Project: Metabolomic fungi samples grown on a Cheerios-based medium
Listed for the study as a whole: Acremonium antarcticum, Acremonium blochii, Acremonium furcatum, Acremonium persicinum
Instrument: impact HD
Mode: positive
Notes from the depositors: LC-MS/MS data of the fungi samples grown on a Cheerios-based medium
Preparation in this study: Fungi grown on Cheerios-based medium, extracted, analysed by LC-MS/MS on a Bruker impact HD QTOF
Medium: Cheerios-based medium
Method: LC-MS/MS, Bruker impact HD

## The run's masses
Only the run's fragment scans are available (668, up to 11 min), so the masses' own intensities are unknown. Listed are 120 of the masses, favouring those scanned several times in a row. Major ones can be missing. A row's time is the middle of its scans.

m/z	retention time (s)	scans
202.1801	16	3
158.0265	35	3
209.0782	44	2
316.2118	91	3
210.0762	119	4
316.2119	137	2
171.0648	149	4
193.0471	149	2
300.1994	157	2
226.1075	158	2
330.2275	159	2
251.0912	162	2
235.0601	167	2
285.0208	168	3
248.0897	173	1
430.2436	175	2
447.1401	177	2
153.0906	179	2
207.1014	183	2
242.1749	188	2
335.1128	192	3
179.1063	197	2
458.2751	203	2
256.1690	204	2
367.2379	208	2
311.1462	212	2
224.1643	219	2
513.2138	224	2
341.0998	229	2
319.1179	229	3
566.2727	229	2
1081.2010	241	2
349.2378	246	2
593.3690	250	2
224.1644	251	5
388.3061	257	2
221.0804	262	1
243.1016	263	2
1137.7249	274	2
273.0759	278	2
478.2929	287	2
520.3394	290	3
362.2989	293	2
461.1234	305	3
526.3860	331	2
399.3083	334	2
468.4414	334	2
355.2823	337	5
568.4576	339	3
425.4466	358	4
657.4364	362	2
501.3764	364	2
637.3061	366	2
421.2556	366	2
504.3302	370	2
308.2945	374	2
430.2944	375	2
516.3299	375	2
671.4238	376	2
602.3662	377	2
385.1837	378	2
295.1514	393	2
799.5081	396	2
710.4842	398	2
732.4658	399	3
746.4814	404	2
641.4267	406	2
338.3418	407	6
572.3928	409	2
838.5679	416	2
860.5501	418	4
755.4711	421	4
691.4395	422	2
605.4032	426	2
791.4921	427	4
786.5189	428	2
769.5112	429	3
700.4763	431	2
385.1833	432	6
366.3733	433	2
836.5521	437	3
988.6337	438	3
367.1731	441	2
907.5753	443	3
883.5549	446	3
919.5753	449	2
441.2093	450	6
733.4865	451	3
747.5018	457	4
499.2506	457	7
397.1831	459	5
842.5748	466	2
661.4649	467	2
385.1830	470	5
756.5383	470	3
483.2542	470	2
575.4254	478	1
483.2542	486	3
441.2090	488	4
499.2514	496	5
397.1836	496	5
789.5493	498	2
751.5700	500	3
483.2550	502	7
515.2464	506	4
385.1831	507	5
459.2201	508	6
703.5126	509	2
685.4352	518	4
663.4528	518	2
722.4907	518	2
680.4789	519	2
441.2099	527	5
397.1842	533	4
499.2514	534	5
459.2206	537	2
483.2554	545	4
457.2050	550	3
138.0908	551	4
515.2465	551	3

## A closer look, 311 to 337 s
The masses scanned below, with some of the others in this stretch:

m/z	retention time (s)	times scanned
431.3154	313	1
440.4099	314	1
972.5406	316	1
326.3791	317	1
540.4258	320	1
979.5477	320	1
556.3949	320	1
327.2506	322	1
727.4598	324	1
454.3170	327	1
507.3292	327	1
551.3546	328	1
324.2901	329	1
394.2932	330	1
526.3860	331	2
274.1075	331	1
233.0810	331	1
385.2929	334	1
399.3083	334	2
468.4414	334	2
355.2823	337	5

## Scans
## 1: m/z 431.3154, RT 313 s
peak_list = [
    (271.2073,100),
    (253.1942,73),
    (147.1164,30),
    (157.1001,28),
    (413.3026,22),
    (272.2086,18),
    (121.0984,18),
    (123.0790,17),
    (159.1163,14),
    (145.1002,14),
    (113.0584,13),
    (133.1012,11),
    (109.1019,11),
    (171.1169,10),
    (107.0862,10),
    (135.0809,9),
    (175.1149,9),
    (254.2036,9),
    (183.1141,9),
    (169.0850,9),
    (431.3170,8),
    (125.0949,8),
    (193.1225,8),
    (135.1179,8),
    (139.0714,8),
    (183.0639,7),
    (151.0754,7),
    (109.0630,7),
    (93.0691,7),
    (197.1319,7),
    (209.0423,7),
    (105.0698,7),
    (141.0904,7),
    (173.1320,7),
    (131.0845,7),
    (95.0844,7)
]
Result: Likely formula C27H42O4 ([M+H]+, ion C27H43O4+). Likely class: Steroids and steroid derivatives.
Annotated peaks:
m/z 93.0691 C7H9+
m/z 95.0844 C7H11+
m/z 105.0698 C8H9+
m/z 107.0862 C8H11+
m/z 109.1019 C8H13+
m/z 125.0949 C8H13O+
m/z 131.0845 C10H11+
m/z 133.1012 C10H13+
m/z 135.0809 C9H11O+
m/z 141.0904 C8H13O2+
m/z 145.1002 C11H13+
m/z 147.1164 C11H15+
m/z 151.0754 C9H11O2+
m/z 157.1001 C12H13+
m/z 159.1163 C12H15+
m/z 169.0850 C9H13O3+
m/z 171.1169 C13H15+
m/z 173.1320 C13H17+
m/z 183.0639 C9H11O4+
m/z 193.1225 C12H17O2+
m/z 197.1319 C15H17+
m/z 253.1942 C19H25+

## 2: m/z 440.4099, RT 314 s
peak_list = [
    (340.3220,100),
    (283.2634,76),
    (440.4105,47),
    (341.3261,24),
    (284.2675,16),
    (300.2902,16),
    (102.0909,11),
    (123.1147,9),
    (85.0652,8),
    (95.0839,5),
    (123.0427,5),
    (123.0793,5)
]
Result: Likely formula C27H53NO3 ([M+H]+, ion C27H54NO3+).

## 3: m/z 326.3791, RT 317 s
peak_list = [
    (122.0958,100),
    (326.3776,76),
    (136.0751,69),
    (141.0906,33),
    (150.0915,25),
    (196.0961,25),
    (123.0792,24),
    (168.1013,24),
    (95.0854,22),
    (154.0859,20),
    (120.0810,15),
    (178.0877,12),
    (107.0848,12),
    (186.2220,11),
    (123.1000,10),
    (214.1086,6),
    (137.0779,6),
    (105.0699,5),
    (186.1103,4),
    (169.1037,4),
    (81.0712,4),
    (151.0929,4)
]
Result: Tentative composition C22H48N+. This scan alone may not settle the call.

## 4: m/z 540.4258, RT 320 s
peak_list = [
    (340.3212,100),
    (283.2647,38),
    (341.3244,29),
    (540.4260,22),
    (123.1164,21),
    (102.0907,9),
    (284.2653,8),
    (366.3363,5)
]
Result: Likely formula C31H57NO6 ([M+H]+, ion C31H58NO6+). Likely class: Fatty Acyls.
Ranked candidates for C31H57NO6 [M+H]+:
CCCCCCCCCCCCCCCC(=O)OCCN1C(C)(C)CC(OC(=O)CCC(=O)O)CC1(C)C (in silico): 0.23
not listed: 0.77
Annotated peaks:
m/z 102.0907 C5H12NO+
m/z 123.1164 C9H15+
m/z 340.3212 C21H42NO2+
m/z 366.3363 C23H44NO2+
m/z 540.4260 C31H58NO6+ (precursor)

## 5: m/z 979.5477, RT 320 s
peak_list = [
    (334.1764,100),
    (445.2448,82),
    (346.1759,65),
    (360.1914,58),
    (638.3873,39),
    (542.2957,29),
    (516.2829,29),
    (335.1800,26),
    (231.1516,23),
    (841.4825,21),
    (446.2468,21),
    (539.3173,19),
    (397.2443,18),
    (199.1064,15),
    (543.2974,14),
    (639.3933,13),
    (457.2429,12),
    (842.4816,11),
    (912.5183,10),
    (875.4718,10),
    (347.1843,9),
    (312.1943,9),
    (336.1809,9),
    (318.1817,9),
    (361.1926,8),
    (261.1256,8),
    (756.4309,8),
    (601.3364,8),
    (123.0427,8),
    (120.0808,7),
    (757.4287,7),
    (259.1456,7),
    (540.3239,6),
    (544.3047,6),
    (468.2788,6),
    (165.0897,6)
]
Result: By mass alone: 120.0808 C8H10N+.

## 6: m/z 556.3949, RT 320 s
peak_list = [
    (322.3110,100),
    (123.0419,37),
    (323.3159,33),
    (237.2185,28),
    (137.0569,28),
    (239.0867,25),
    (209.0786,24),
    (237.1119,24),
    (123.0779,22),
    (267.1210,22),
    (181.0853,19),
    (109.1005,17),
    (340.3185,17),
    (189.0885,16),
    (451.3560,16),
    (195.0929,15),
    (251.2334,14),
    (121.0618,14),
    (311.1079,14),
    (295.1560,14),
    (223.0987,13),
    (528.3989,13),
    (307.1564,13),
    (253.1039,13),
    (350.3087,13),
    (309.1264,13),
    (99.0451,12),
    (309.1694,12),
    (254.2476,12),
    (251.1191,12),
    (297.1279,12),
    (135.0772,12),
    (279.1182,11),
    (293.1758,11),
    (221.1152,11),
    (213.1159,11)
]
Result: Losses from the precursor: CO to 528.3989. By mass alone: 109.1005 C8H13+.

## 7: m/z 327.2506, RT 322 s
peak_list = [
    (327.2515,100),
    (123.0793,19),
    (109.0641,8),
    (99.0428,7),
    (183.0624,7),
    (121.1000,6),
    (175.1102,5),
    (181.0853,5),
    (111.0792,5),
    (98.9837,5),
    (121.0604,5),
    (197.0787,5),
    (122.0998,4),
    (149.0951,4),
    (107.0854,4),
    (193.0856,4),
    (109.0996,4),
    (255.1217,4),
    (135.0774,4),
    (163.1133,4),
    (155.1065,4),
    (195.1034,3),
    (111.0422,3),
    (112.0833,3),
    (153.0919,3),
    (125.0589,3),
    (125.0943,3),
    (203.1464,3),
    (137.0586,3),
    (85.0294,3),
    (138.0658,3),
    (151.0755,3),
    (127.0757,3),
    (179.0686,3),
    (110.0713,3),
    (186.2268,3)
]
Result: By mass alone: 138.0658 C6H8N3O+, 127.0757 C7H11O2+, 110.0713 C5H8N3+, 107.0854 C8H11+.

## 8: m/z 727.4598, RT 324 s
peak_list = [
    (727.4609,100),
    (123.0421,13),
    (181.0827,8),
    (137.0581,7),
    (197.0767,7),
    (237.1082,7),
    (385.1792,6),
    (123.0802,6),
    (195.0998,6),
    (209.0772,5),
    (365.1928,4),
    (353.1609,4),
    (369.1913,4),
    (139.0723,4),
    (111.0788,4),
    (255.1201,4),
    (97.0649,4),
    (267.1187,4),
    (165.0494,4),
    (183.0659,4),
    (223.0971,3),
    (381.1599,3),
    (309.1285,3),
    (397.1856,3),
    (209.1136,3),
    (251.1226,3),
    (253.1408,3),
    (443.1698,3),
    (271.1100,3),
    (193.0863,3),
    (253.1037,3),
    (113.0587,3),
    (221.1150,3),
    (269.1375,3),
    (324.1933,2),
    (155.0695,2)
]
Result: By mass alone: 97.0649 C6H9O+.

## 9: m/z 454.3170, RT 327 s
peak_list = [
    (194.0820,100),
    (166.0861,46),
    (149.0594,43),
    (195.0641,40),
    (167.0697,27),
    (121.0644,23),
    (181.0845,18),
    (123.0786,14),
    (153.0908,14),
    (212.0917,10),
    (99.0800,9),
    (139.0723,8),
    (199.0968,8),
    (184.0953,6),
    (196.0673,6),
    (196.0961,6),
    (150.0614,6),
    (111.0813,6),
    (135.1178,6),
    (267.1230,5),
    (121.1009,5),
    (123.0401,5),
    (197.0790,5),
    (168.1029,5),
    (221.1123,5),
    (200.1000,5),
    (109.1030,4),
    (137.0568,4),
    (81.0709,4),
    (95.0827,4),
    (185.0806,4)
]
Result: By mass alone: 166.0861 C9H12NO2+, 153.0908 C9H13O2+, 121.1009 C9H13+, 121.0644 C8H9O+, 99.0800 C6H11O+.

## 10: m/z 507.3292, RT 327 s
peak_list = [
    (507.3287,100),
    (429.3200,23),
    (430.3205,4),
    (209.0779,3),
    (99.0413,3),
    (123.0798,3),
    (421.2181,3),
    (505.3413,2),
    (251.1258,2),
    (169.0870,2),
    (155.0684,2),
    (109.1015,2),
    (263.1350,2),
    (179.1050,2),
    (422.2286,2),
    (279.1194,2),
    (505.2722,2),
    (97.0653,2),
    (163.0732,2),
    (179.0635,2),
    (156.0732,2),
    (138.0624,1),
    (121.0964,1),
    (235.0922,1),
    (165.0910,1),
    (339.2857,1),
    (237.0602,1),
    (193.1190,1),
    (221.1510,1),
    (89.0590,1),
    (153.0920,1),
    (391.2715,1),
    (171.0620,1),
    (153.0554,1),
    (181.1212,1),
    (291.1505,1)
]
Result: By mass alone: 165.0910 C10H13O2+, 121.0964 C4H13N2O2+, 109.1015 C8H13+, 89.0590 C4H9O2+.

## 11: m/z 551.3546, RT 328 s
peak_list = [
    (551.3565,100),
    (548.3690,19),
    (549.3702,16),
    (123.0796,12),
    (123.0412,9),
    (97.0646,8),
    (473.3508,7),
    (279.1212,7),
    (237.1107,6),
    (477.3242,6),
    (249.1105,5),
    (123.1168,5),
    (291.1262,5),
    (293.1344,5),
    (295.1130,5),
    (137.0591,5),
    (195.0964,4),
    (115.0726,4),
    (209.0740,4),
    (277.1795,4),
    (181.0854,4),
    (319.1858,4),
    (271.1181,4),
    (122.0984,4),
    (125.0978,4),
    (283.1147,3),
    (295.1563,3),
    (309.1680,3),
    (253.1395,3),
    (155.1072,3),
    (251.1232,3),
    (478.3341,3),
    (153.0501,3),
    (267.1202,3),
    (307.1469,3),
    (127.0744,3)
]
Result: By mass alone: 123.1168 C9H15+, 97.0646 C6H9O+.

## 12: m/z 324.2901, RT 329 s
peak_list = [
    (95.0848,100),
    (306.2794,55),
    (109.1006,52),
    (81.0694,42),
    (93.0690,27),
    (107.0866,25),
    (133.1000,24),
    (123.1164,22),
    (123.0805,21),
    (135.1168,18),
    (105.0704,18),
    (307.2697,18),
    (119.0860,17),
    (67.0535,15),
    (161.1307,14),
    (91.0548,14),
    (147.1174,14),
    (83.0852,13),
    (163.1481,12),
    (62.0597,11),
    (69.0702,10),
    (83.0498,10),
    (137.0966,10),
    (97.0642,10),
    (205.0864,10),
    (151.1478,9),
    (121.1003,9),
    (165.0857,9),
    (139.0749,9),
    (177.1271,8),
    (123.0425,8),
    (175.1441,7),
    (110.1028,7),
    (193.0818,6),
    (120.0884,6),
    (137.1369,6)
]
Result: Likely formula C20H37NO2 ([M+H]+, ion C20H38NO2+).
Annotated peaks:
m/z 62.0597 C2H8NO+
m/z 67.0535 C5H7+
m/z 69.0702 C5H9+
m/z 81.0694 C6H9+
m/z 83.0498 C5H7O+
m/z 83.0852 C6H11+
m/z 91.0548 C7H7+
m/z 93.0690 C7H9+
m/z 95.0848 C7H11+
m/z 97.0642 C6H9O+
m/z 105.0704 C8H9+
m/z 109.1006 C8H13+
m/z 119.0860 C9H11+
m/z 121.1003 C9H13+
m/z 123.1164 C9H15+
m/z 133.1000 C10H13+
m/z 135.1168 C10H15+
m/z 137.0966 C9H13O+
m/z 139.0749 C8H11O2+
m/z 147.1174 C11H15+
m/z 151.1478 C11H19+
m/z 163.1481 C12H19+
m/z 177.1271 C12H17O+
m/z 306.2794 C20H36NO+

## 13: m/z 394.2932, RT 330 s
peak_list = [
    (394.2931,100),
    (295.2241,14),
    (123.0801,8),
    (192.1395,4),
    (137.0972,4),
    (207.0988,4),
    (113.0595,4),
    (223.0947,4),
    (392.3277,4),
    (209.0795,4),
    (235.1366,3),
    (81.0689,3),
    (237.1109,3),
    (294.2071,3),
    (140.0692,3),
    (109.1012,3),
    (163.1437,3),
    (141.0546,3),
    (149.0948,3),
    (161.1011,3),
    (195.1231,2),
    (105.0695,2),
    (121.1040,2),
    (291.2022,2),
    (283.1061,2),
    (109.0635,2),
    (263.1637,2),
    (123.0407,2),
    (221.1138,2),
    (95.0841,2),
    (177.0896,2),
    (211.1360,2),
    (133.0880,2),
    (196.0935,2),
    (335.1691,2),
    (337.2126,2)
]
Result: By mass alone: 163.1437 C7H19N2O2+, 141.0546 C7H9O3+, 113.0595 C6H9O2+, 109.1012 C8H13+, 105.0695 C8H9+.

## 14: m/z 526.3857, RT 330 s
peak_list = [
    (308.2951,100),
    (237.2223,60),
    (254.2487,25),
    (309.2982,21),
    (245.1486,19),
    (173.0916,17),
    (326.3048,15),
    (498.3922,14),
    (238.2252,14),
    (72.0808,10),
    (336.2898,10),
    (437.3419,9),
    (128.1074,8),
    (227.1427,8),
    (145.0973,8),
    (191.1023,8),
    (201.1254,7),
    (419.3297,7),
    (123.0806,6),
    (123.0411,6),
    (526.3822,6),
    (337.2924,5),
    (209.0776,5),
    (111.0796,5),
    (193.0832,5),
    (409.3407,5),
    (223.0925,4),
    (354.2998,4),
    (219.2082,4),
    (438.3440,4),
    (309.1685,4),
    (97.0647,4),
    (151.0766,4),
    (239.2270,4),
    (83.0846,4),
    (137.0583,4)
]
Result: By mass alone: 173.0916 C7H13N2O3+, 145.0973 C6H13N2O2+, 72.0808 C4H10N+.

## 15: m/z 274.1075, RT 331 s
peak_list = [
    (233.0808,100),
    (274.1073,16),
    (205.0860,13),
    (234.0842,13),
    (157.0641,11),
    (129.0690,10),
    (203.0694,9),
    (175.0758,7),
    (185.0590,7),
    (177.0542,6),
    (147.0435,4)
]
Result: Tentative composition C15H16NO4+.
Annotated peaks:
m/z 129.0690 C10H9+
m/z 147.0435 C9H7O2+
m/z 157.0641 C11H9O+
m/z 175.0758 C11H11O2+
m/z 177.0542 C10H9O3+
m/z 185.0590 C12H9O2+
m/z 203.0694 C12H11O3+
m/z 205.0860 C12H13O3+
m/z 233.0808 C13H13O4+
m/z 274.1073 C15H16NO4+ (precursor)

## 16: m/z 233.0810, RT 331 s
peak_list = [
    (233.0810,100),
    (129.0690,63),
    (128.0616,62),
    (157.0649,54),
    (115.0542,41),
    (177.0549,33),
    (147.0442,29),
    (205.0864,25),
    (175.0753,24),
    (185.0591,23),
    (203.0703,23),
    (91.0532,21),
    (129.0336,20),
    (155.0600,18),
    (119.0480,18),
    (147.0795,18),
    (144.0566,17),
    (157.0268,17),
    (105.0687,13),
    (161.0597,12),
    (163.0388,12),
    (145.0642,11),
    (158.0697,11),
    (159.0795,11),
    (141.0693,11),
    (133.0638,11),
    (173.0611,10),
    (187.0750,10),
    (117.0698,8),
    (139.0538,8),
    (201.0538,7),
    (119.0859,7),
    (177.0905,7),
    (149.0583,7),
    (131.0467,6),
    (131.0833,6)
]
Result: Composition C13H13O4+; not identified further.
Annotated peaks:
m/z 91.0532 C7H7+
m/z 115.0542 C9H7+
m/z 117.0698 C9H9+
m/z 119.0480 C8H7O+
m/z 119.0859 C9H11+
m/z 128.0616 C10H8+•
m/z 129.0336 C9H5O+
m/z 129.0690 C10H9+
m/z 133.0638 C9H9O+
m/z 139.0538 C11H7+
m/z 141.0693 C11H9+
m/z 144.0566 C10H8O+•
m/z 145.0642 C10H9O+
m/z 147.0442 C9H7O2+
m/z 147.0795 C10H11O+
m/z 157.0649 C11H9O+
m/z 159.0795 C11H11O+
m/z 161.0597 C10H9O2+
m/z 163.0388 C9H7O3+
m/z 175.0753 C11H11O2+
m/z 177.0549 C10H9O3+
m/z 177.0905 C11H13O2+
m/z 185.0591 C12H9O2+
m/z 187.0750 C12H11O2+
m/z 201.0538 C12H9O3+
m/z 203.0703 C12H11O3+
m/z 205.0864 C12H13O3+
m/z 233.0810 C13H13O4+ (precursor)

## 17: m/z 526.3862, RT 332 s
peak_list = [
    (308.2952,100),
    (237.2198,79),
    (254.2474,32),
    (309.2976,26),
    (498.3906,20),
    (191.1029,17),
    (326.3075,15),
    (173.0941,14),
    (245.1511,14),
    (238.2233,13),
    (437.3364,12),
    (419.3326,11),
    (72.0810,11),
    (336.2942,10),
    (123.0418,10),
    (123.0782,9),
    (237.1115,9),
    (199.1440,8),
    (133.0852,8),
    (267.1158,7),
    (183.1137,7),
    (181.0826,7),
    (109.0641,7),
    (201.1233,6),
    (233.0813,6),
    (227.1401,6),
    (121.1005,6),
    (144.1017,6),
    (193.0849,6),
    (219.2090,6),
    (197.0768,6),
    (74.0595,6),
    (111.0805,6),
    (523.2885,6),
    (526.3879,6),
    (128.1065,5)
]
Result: Losses from the precursor: CO to 498.3906. By mass alone: 144.1017 C7H14NO2+, 128.1065 C7H14NO+, 121.1005 C9H13+, 111.0805 C7H11O+, 74.0595 C3H8NO+, 72.0810 C4H10N+.

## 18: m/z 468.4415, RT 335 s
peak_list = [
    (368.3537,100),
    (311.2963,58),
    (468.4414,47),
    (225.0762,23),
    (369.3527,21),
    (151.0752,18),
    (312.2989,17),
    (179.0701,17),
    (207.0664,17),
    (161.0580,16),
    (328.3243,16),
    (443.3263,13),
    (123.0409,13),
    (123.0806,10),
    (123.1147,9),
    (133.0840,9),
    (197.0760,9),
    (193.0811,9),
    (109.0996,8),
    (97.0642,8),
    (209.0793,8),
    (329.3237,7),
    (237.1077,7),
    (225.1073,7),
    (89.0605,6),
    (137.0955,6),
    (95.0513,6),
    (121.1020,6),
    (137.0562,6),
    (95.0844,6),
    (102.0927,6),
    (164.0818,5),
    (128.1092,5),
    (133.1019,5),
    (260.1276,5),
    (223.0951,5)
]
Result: Tentative composition C29H58NO3+.

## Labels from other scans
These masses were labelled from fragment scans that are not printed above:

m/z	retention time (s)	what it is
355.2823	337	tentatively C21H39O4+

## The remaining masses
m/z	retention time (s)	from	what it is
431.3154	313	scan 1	probably C27H42O4 [M+H]+
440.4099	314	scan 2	probably C27H53NO3 [M+H]+
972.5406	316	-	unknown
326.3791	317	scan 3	tentatively C22H48N+
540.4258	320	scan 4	probably C31H57NO6 [M+H]+
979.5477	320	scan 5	unknown
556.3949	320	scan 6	unknown
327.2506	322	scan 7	unknown
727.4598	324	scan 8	unknown
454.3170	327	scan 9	unknown
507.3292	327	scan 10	unknown
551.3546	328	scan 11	unknown
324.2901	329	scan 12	probably C20H37NO2 [M+H]+
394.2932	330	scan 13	unknown
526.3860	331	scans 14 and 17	unknown
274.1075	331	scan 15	tentatively C15H16NO4+
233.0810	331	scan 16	C13H13O4+
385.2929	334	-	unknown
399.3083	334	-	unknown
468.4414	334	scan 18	tentatively C29H58NO3+